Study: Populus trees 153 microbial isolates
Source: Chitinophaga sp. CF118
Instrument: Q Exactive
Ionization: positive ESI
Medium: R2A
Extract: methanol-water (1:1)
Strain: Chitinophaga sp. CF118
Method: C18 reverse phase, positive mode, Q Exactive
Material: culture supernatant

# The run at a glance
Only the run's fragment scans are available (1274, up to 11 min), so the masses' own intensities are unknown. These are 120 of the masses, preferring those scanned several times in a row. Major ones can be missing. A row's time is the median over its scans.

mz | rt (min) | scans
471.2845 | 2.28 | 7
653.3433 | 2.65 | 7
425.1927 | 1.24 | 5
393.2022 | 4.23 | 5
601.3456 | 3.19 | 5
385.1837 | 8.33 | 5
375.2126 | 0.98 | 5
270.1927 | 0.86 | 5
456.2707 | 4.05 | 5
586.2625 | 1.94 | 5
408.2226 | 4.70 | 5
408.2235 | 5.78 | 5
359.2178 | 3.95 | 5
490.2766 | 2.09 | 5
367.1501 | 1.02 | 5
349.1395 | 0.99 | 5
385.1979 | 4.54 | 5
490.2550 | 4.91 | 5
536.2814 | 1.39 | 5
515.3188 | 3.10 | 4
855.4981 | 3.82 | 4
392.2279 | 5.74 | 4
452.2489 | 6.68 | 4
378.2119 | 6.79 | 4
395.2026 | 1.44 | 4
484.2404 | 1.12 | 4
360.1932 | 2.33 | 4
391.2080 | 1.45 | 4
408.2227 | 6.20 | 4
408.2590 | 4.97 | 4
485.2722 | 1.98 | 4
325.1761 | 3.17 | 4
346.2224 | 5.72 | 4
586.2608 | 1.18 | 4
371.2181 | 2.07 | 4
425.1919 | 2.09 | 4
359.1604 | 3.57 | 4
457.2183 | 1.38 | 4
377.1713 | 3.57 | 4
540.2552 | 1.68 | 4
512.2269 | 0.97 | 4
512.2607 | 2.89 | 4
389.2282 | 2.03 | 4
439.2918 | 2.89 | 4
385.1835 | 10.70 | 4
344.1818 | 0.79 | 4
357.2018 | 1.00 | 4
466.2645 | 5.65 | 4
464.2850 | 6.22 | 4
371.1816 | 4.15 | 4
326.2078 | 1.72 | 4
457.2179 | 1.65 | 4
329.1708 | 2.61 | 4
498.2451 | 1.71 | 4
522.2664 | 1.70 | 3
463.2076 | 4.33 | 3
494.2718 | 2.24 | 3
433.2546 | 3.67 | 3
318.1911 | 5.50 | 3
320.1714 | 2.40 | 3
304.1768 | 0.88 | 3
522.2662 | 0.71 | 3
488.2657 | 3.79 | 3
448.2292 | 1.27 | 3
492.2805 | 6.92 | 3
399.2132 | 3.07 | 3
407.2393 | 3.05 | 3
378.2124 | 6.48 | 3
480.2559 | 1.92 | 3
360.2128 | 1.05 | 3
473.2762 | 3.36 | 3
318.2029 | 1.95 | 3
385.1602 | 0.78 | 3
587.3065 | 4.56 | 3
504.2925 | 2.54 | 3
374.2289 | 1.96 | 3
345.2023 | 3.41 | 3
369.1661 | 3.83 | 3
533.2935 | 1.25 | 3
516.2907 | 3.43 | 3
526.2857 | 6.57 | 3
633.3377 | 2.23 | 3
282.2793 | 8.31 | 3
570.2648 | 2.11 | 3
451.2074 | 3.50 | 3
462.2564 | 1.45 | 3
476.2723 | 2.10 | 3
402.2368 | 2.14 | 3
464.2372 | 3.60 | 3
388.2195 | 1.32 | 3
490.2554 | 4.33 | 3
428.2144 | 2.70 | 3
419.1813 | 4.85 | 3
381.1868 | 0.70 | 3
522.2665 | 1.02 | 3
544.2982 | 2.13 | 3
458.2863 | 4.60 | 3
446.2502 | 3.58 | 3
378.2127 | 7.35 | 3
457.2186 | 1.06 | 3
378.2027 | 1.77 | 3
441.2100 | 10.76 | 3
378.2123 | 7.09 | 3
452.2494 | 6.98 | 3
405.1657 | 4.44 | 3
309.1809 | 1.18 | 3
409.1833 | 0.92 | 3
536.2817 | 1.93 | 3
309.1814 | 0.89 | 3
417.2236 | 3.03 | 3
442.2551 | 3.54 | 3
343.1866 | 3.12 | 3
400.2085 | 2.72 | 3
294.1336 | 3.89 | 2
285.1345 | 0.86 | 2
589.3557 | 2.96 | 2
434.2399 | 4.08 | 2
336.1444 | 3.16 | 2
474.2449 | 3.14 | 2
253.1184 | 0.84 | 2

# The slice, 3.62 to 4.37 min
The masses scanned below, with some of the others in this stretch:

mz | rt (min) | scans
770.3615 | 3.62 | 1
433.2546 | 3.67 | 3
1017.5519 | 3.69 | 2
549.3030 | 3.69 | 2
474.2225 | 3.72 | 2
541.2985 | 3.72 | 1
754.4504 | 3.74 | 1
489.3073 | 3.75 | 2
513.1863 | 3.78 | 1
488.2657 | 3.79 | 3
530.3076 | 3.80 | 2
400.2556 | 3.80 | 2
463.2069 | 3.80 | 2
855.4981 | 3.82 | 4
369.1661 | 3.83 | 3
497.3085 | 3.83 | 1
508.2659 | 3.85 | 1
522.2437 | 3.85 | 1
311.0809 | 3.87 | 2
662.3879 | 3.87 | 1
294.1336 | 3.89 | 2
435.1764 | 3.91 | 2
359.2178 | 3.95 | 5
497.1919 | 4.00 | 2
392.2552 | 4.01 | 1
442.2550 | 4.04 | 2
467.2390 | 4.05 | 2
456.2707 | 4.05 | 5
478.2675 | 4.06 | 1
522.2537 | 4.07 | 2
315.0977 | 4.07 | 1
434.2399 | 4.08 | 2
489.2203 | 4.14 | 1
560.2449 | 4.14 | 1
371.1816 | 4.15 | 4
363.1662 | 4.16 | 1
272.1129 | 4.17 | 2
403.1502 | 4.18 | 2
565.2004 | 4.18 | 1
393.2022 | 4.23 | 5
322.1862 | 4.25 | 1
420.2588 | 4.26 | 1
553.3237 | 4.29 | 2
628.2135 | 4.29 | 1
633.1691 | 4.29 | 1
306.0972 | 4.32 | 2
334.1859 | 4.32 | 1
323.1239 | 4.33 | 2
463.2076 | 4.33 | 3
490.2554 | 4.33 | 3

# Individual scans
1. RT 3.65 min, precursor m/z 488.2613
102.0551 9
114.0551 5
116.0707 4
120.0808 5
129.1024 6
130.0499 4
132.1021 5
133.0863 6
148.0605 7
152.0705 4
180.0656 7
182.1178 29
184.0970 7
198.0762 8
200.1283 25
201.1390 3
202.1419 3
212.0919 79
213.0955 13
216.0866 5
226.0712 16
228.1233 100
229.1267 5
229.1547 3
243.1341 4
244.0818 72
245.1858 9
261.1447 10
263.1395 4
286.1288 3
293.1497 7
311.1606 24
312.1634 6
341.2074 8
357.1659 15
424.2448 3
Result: C22H38N3O9+; most likely C22H37N3O9 as [M+H]+. No structure assigned. Confidence 0.95. Class: Carboxylic acids and derivatives.
Annotated peaks:
102.0551: C4H8NO2+
114.0551: C5H8NO2+
132.1021: C6H14NO2+
133.0863: C6H13O3+
148.0605: C5H10NO4+
180.0656: C9H10NO3+
182.1178: C10H16NO2+
184.0970: C9H14NO3+
198.0762: C9H12NO4+
200.1283: C10H18NO3+
212.0919: C10H14NO4+
216.0866: C9H14NO5+
226.0712: C10H12NO5+
228.1233: C11H18NO4+
244.0818: C10H14NO6+
245.1858: C12H25N2O3+
261.1447: C11H21N2O5+
293.1497: C15H21N2O4+
311.1606: C15H23N2O5+
341.2074: C17H29N2O5+
357.1659: C16H25N2O7+

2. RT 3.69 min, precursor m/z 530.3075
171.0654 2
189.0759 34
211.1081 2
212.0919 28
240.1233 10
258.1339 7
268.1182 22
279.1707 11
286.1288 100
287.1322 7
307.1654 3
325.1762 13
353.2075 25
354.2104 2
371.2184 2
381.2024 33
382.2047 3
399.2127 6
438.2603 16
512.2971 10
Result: C25H44N3O9+; most likely C25H43N3O9 as [M+H]+. No structure assigned. Confidence 0.98.
Annotated peaks:
189.0759: C8H13O5+
212.0919: C10H14NO4+
240.1233: C12H18NO4+
258.1339: C12H20NO5+
268.1182: C13H18NO5+
279.1707: C15H23N2O3+
286.1288: C13H20NO6+
325.1762: C16H25N2O5+
353.2075: C18H29N2O5+
381.2024: C19H29N2O6+
399.2127: C19H31N2O7+
438.2603: C22H36N3O6+ (loss of C3H8O3)
512.2971: C25H42N3O8+ (loss of H2O)

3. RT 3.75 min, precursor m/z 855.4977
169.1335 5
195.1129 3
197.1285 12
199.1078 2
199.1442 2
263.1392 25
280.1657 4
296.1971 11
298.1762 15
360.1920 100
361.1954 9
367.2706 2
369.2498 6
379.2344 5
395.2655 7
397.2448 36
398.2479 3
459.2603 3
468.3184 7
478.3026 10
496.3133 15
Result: Tentatively CC(C)C(NC(=O)C(NC(=O)C1CCCN1C(=O)C(N)C(C)O)C(C)C)C(=O)NC(C(=O)N1CCCC1C(=O)N1CCCC1C(=O)NC(Cc1ccccc1)C(=O)O)C(C)C or a related isomer (C43H66N8O10, [M+H]+). Confidence 0.63.
Annotated peaks:
169.1335: C9H17N2O+
197.1285: C10H17N2O2+
263.1392: C14H19N2O3+
296.1971: C15H26N3O3+
298.1762: C14H24N3O4+

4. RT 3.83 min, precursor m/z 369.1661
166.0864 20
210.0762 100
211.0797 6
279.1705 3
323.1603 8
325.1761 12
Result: C17H25N2O7+; most likely C17H24N2O7 as [M+H]+. No structure assigned. Confidence 0.89. Class: Carboxylic acids and derivatives.
Annotated peaks:
166.0864: C9H12NO2+
210.0762: C10H12NO4+
323.1603: C16H23N2O5+ (loss of CH2O2)
325.1761: C16H25N2O5+ (loss of CO2)

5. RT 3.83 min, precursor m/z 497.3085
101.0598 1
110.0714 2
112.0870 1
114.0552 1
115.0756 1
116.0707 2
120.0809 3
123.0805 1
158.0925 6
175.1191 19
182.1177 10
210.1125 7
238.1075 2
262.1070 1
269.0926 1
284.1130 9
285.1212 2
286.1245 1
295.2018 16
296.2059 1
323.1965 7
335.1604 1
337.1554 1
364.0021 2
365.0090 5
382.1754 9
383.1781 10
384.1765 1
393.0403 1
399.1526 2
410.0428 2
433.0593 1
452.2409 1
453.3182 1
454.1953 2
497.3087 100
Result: Best ion formula, uncertain: C23H41N6O6+. This ion alone may not settle the call. Confidence 0.54.
Annotated peaks:
101.0598: C5H9O2+
110.0714: C5H8N3+
112.0870: C5H10N3+
114.0552: C5H8NO2+
115.0756: C6H11O2+
116.0707: C5H10NO2+
123.0805: C8H11O+
158.0925: C6H12N3O2+
175.1191: C6H15N4O2+
182.1177: C10H16NO2+
210.1125: C11H16NO3+
238.1075: C12H16NO4+
262.1070: C14H16NO4+
269.0926: C15H13N2O3+
284.1130: C13H18NO6+
285.1212: C13H19NO6+•
295.2018: C16H27N2O3+
323.1965: C17H27N2O4+
335.1604: C17H23N2O5+
453.3182: C22H41N6O4+ (loss of CO2)
497.3087: C23H41N6O6+ precursor

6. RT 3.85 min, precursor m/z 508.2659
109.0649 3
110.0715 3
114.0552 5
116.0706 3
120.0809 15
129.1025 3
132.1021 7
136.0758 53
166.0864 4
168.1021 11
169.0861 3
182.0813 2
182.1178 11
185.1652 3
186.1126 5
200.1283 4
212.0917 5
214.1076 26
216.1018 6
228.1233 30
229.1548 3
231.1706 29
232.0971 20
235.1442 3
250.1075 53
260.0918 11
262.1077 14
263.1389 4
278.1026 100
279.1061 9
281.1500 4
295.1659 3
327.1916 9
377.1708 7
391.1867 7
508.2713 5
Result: C25H38N3O8+; most likely C25H37N3O8 as [M+H]+. No structure assigned. Confidence 0.87.
Annotated peaks:
114.0552: C5H8NO2+
132.1021: C6H14NO2+
136.0758: C8H10NO+
166.0864: C9H12NO2+
168.1021: C9H14NO2+
182.1178: C10H16NO2+
186.1126: C9H16NO3+
200.1283: C10H18NO3+
212.0917: C10H14NO4+
214.1076: C10H16NO4+
216.1018: C13H14NO2+
228.1233: C11H18NO4+
231.1706: C11H23N2O3+
232.0971: C13H14NO3+
250.1075: C13H16NO4+
260.0918: C14H14NO4+
262.1077: C14H16NO4+
263.1389: C14H19N2O3+
278.1026: C14H16NO5+
327.1916: C16H27N2O5+
377.1708: C19H25N2O6+
391.1867: C20H27N2O6+
508.2713: C25H38N3O8+ precursor

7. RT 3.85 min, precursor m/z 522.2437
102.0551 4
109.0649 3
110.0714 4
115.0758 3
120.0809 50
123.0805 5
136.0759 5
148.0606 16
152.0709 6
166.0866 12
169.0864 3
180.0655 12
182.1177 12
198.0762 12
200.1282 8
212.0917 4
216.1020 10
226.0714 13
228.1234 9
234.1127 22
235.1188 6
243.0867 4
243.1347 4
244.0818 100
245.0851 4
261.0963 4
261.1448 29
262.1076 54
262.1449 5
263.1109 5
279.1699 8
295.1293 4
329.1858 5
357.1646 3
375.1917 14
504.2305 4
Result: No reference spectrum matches. Ranked ion formulas (unconfirmed): C25H36N3O9+, score 0.25. Small ions: 166.0866 C9H12NO2+, 152.0709 C8H10NO2+, 148.0606 C5H10NO4+, 136.0759 C8H10NO+, 123.0805 C8H11O+.

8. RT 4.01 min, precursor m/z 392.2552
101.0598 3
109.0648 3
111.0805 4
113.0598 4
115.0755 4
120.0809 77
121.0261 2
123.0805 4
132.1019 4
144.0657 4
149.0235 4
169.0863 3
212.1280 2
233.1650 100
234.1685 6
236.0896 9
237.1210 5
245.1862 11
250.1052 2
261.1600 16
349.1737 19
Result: Tentatively Phe-Leu-Leu, CC(C)CC(NC(=O)C(CC(C)C)NC(=O)C(N)Cc1ccccc1)C(=O)O or a related isomer (C21H33N3O4, [M+H]+). Confidence 0.53.
Candidates for C21H33N3O4 [M+H]+, with the chance of each:
Phe-Leu-Leu, CC(C)CC(NC(=O)C(CC(C)C)NC(=O)C(N)Cc1ccccc1)C(=O)O, p=0.34
Phe-Leu-Ile, CCC(C)C(NC(=O)C(CC(C)C)NC(=O)C(N)Cc1ccccc1)C(=O)O, p=0.14
Phe-Ile-Leu, CCC(C)C(NC(=O)C(N)Cc1ccccc1)C(=O)NC(CC(C)C)C(=O)O, p=0.08
Phe-Ile-Ile, CCC(C)C(NC(=O)C(NC(=O)C(N)Cc1ccccc1)C(C)CC)C(=O)O, p=0.05
none of these, p=0.39
Annotated peaks:
111.0805: C7H11O+
113.0598: C6H9O2+
123.0805: C8H11O+
132.1019: C6H14NO2+
233.1650: C14H21N2O+
245.1862: C12H25N2O3+
261.1600: C15H21N2O2+

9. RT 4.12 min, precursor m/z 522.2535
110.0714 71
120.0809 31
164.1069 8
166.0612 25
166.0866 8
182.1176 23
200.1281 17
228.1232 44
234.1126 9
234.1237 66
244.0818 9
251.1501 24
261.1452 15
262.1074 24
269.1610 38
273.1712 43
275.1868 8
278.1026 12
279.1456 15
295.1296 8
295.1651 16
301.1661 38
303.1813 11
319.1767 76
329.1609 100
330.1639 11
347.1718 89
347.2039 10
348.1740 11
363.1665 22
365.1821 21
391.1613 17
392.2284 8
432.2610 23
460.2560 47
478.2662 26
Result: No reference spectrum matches. No formula scored well. Small ions: 166.0866 C9H12NO2+, 164.1069 C10H14NO+, 110.0714 C5H8N3+. Often a marker: 110.0714 (histidine immonium); isomers are possible.

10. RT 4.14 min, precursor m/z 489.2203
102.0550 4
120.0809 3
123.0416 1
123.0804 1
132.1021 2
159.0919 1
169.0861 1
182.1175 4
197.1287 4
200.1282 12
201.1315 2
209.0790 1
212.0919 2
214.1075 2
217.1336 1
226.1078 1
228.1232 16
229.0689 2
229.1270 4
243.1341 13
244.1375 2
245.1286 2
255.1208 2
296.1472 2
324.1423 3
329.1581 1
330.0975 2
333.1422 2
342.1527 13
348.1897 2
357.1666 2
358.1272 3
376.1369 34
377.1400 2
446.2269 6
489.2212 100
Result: C23H34N2NaO8+; most likely C23H34N2O8 as [M+Na]+. No structure assigned. This ion alone may not settle the call. Confidence 0.83.
Annotated peaks:
102.0550: C4H8NO2+
132.1021: C6H14NO2+
182.1175: C10H16NO2+
197.1287: C10H17N2O2+
200.1282: C10H18NO3+
212.0919: C10H14NO4+
214.1075: C10H16NO4+
228.1232: C11H18NO4+
229.0689: C8H14NaO6+
243.1341: C11H19N2O4+
245.1286: C14H17N2O2+
255.1208: C11H20NaO5+
296.1472: C13H23NNaO5+
324.1423: C14H23NNaO6+
333.1422: C15H22N2NaO5+
342.1527: C14H25NNaO7+
358.1272: C17H21NNaO6+
376.1369: C17H23NNaO7+
489.2212: C23H34N2NaO8+ precursor

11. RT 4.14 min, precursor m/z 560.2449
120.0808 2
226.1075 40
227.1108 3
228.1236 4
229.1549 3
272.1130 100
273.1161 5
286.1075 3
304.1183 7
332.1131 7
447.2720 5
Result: Best ion formula, uncertain: C24H38N3O12+. This ion alone may not settle the call. Confidence 0.70.
Annotated peaks:
226.1075: C11H16NO4+
272.1130: C12H18NO6+
304.1183: C16H18NO5+

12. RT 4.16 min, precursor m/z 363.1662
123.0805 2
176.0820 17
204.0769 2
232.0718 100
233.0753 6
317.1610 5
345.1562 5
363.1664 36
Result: Best ion formula, uncertain: C17H23N4O5+. Confidence 0.69.
Annotated peaks:
176.0820: C9H10N3O+
232.0718: C11H10N3O3+
317.1610: C16H21N4O3+ (loss of CH2O2)
345.1562: C17H21N4O4+ (loss of H2O)
363.1664: C17H23N4O5+ precursor

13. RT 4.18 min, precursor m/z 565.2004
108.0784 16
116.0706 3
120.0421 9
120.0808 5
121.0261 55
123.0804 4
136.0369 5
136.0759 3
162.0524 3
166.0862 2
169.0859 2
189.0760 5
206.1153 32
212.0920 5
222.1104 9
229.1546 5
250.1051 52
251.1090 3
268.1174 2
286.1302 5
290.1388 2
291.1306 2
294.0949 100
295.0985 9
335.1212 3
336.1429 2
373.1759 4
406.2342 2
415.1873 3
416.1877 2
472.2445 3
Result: Best ion formula, uncertain: C24H34N2NaO12+. Confidence 0.71.
Annotated peaks:
108.0784: C5H11NNa+
120.0421: C5H7NNaO+
121.0261: C5H6NaO2+
123.0804: C8H11O+
136.0369: C5H7NNaO2+
189.0760: C8H13O5+
206.1153: C10H17NNaO2+
212.0920: C10H14NO4+
222.1104: C10H17NNaO3+
229.1546: C11H21N2O3+
250.1051: C11H17NNaO4+
294.0949: C12H17NNaO6+
373.1759: C20H25N2O5+

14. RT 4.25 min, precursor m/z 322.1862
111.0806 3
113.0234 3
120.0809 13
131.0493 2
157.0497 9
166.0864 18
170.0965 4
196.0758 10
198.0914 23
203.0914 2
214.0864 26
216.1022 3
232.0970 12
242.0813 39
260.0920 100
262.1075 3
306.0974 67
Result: Ion formula C14H28NO7+; adduct and structure open. This scan alone may not settle the call. Much of the strong signal is not assigned to this ion.

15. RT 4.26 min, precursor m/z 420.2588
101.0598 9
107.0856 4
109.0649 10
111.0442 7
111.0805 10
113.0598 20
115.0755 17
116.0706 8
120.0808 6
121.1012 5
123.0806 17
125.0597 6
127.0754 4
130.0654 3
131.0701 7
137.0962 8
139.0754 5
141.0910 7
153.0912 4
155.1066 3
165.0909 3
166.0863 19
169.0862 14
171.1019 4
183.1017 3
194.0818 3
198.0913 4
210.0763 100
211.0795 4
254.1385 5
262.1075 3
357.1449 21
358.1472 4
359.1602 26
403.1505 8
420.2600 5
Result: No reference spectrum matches. No formula scored well. Small ions: 141.0910 C8H13O2+, 137.0962 C9H13O+, 131.0701 C6H11O3+, 125.0597 C7H9O2+, 123.0806 C8H11O+, 116.0706 C5H10NO2+, 115.0755 C6H11O2+, 113.0598 C6H9O2+, 111.0805 C7H11O+, 111.0442 C6H7O2+, 109.0649 C7H9O+, 101.0598 C5H9O2+.

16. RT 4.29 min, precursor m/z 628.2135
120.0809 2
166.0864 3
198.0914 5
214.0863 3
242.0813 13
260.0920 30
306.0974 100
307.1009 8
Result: Best ion formula, uncertain: C30H34N3O12+. This ion alone may not settle the call. Confidence 0.84.
Annotated peaks:
198.0914: C13H12NO+
242.0813: C14H12NO3+
260.0920: C14H14NO4+
306.0974: C15H16NO6+

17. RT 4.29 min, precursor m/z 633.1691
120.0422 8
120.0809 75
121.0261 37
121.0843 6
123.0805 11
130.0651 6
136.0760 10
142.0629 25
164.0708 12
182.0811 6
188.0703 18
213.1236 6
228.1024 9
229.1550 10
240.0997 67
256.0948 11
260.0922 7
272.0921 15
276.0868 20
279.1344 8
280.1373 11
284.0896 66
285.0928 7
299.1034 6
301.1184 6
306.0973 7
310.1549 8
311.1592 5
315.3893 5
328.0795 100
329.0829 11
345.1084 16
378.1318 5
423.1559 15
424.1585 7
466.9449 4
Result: Best ion formula, uncertain: C30H30N2NaO12+. Confidence 0.85.
Annotated peaks:
120.0422: C5H7NNaO+
121.0261: C5H6NaO2+
123.0805: C8H11O+
130.0651: C9H8N+
136.0760: C8H10NO+
142.0629: C8H9NNa+
164.0708: C9H10NO2+
182.0811: C9H12NO3+
188.0703: C11H10NO2+
213.1236: C10H17N2O3+
228.1024: C14H14NO2+
229.1550: C11H21N2O3+
240.0997: C13H15NNaO2+
256.0948: C13H15NNaO3+
260.0922: C14H14NO4+
272.0921: C15H14NO4+
276.0868: C14H14NO5+
279.1344: C14H19N2O4+
284.0896: C14H15NNaO4+
301.1184: C16H17N2O4+
306.0973: C15H16NO6+
328.0795: C15H15NNaO6+
345.1084: C17H17N2O6+
378.1318: C20H21NNaO5+

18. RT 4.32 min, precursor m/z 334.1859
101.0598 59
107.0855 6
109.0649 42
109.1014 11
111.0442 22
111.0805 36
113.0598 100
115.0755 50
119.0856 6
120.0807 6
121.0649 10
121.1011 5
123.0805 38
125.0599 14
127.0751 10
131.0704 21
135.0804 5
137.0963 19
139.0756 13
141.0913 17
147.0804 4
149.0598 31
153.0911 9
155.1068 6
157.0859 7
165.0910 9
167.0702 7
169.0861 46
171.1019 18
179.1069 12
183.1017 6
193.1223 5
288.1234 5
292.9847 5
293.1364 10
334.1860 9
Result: C15H28NO7+; most likely C15H24O7 as [M+NH4]+. No structure assigned. Confidence 0.88.
Annotated peaks:
101.0598: C5H9O2+
107.0855: C8H11+
109.0649: C7H9O+
109.1014: C8H13+
111.0442: C6H7O2+
111.0805: C7H11O+
113.0598: C6H9O2+
115.0755: C6H11O2+
119.0856: C9H11+
121.0649: C8H9O+
121.1011: C9H13+
123.0805: C8H11O+
125.0599: C7H9O2+
127.0751: C7H11O2+
131.0704: C6H11O3+
135.0804: C9H11O+
137.0963: C9H13O+
139.0756: C8H11O2+
141.0913: C8H13O2+
147.0804: C10H11O+
149.0598: C9H9O2+
153.0911: C9H13O2+
155.1068: C9H15O2+
157.0859: C8H13O3+
165.0910: C10H13O2+
167.0702: C9H11O3+
169.0861: C9H13O3+
171.1019: C9H15O3+
179.1069: C11H15O2+
183.1017: C10H15O3+
193.1223: C12H17O2+
334.1860: C15H28NO7+ precursor

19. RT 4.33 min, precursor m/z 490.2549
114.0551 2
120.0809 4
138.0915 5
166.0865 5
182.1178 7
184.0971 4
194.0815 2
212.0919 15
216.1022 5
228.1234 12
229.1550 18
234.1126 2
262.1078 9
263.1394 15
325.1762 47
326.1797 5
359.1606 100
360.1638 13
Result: C25H36N3O7+; most likely C25H35N3O7 as [M+H]+. No structure assigned. Confidence 0.89.
Annotated peaks:
138.0915: C8H12NO+
166.0865: C9H12NO2+
182.1178: C10H16NO2+
184.0971: C9H14NO3+
212.0919: C10H14NO4+
216.1022: C13H14NO2+
228.1234: C11H18NO4+
229.1550: C11H21N2O3+
262.1078: C14H16NO4+
263.1394: C14H19N2O3+
325.1762: C16H25N2O5+
359.1606: C19H23N2O5+

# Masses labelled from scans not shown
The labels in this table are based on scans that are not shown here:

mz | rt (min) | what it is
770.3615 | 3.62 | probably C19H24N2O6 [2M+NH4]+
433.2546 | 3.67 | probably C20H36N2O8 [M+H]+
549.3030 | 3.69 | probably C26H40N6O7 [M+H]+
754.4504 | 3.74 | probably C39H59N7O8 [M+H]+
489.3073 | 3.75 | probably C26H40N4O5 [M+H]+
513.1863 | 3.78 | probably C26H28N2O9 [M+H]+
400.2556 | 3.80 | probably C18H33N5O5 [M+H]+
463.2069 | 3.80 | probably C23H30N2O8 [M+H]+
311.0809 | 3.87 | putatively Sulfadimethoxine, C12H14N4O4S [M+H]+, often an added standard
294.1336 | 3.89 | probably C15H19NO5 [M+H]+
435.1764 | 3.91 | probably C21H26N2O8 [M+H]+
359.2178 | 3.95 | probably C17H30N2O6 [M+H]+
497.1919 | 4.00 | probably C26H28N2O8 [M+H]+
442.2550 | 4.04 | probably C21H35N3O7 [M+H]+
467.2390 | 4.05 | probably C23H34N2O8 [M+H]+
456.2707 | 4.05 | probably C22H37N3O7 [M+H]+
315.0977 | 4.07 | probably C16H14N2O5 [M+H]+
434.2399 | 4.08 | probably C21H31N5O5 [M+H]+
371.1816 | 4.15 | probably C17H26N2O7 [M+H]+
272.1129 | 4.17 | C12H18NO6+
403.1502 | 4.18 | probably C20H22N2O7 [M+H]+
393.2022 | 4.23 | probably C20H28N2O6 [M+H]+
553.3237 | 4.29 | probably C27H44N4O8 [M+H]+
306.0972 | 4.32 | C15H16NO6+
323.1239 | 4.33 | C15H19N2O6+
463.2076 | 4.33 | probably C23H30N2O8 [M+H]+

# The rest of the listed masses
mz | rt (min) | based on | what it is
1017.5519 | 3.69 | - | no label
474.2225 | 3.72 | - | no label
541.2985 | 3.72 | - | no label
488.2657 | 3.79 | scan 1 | probably C22H37N3O9 [M+H]+
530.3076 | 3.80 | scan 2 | probably C25H43N3O9 [M+H]+
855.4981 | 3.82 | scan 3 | tentatively CC(C)C(NC(=O)C(NC(=O)C1CCCN1C(=O)C(N)C(C)O)C(C)C)C(=O)NC(C(=O)N1CCCC1C(=O)N1CCCC1C(=O)NC(Cc1ccccc1)C(=O)O)C(C)C or an isomer, C43H66N8O10 [M+H]+
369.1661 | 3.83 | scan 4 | probably C17H24N2O7 [M+H]+
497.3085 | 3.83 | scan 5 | tentatively C23H41N6O6+
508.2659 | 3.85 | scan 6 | probably C25H37N3O8 [M+H]+
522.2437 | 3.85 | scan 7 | no label
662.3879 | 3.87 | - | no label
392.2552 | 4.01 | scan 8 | tentatively Phe-Leu-Leu or an isomer, C21H33N3O4 [M+H]+
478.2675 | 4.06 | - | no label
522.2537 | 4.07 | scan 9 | no label
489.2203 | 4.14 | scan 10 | probably C23H34N2O8 [M+Na]+
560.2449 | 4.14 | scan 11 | tentatively C24H38N3O12+
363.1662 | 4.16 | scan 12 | tentatively C17H23N4O5+
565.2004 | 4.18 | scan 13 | tentatively C24H34N2NaO12+
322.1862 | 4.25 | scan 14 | probably C14H28NO7+ (the spectrum may be mixed)
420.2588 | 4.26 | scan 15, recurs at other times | no label (perhaps background, or a peak's tail)
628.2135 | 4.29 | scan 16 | tentatively C30H34N3O12+
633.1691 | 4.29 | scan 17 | tentatively C30H30N2NaO12+
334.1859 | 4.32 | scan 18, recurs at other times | probably C15H24O7 [M+NH4]+ (perhaps background, or a peak's tail)
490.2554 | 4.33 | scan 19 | probably C25H35N3O7 [M+H]+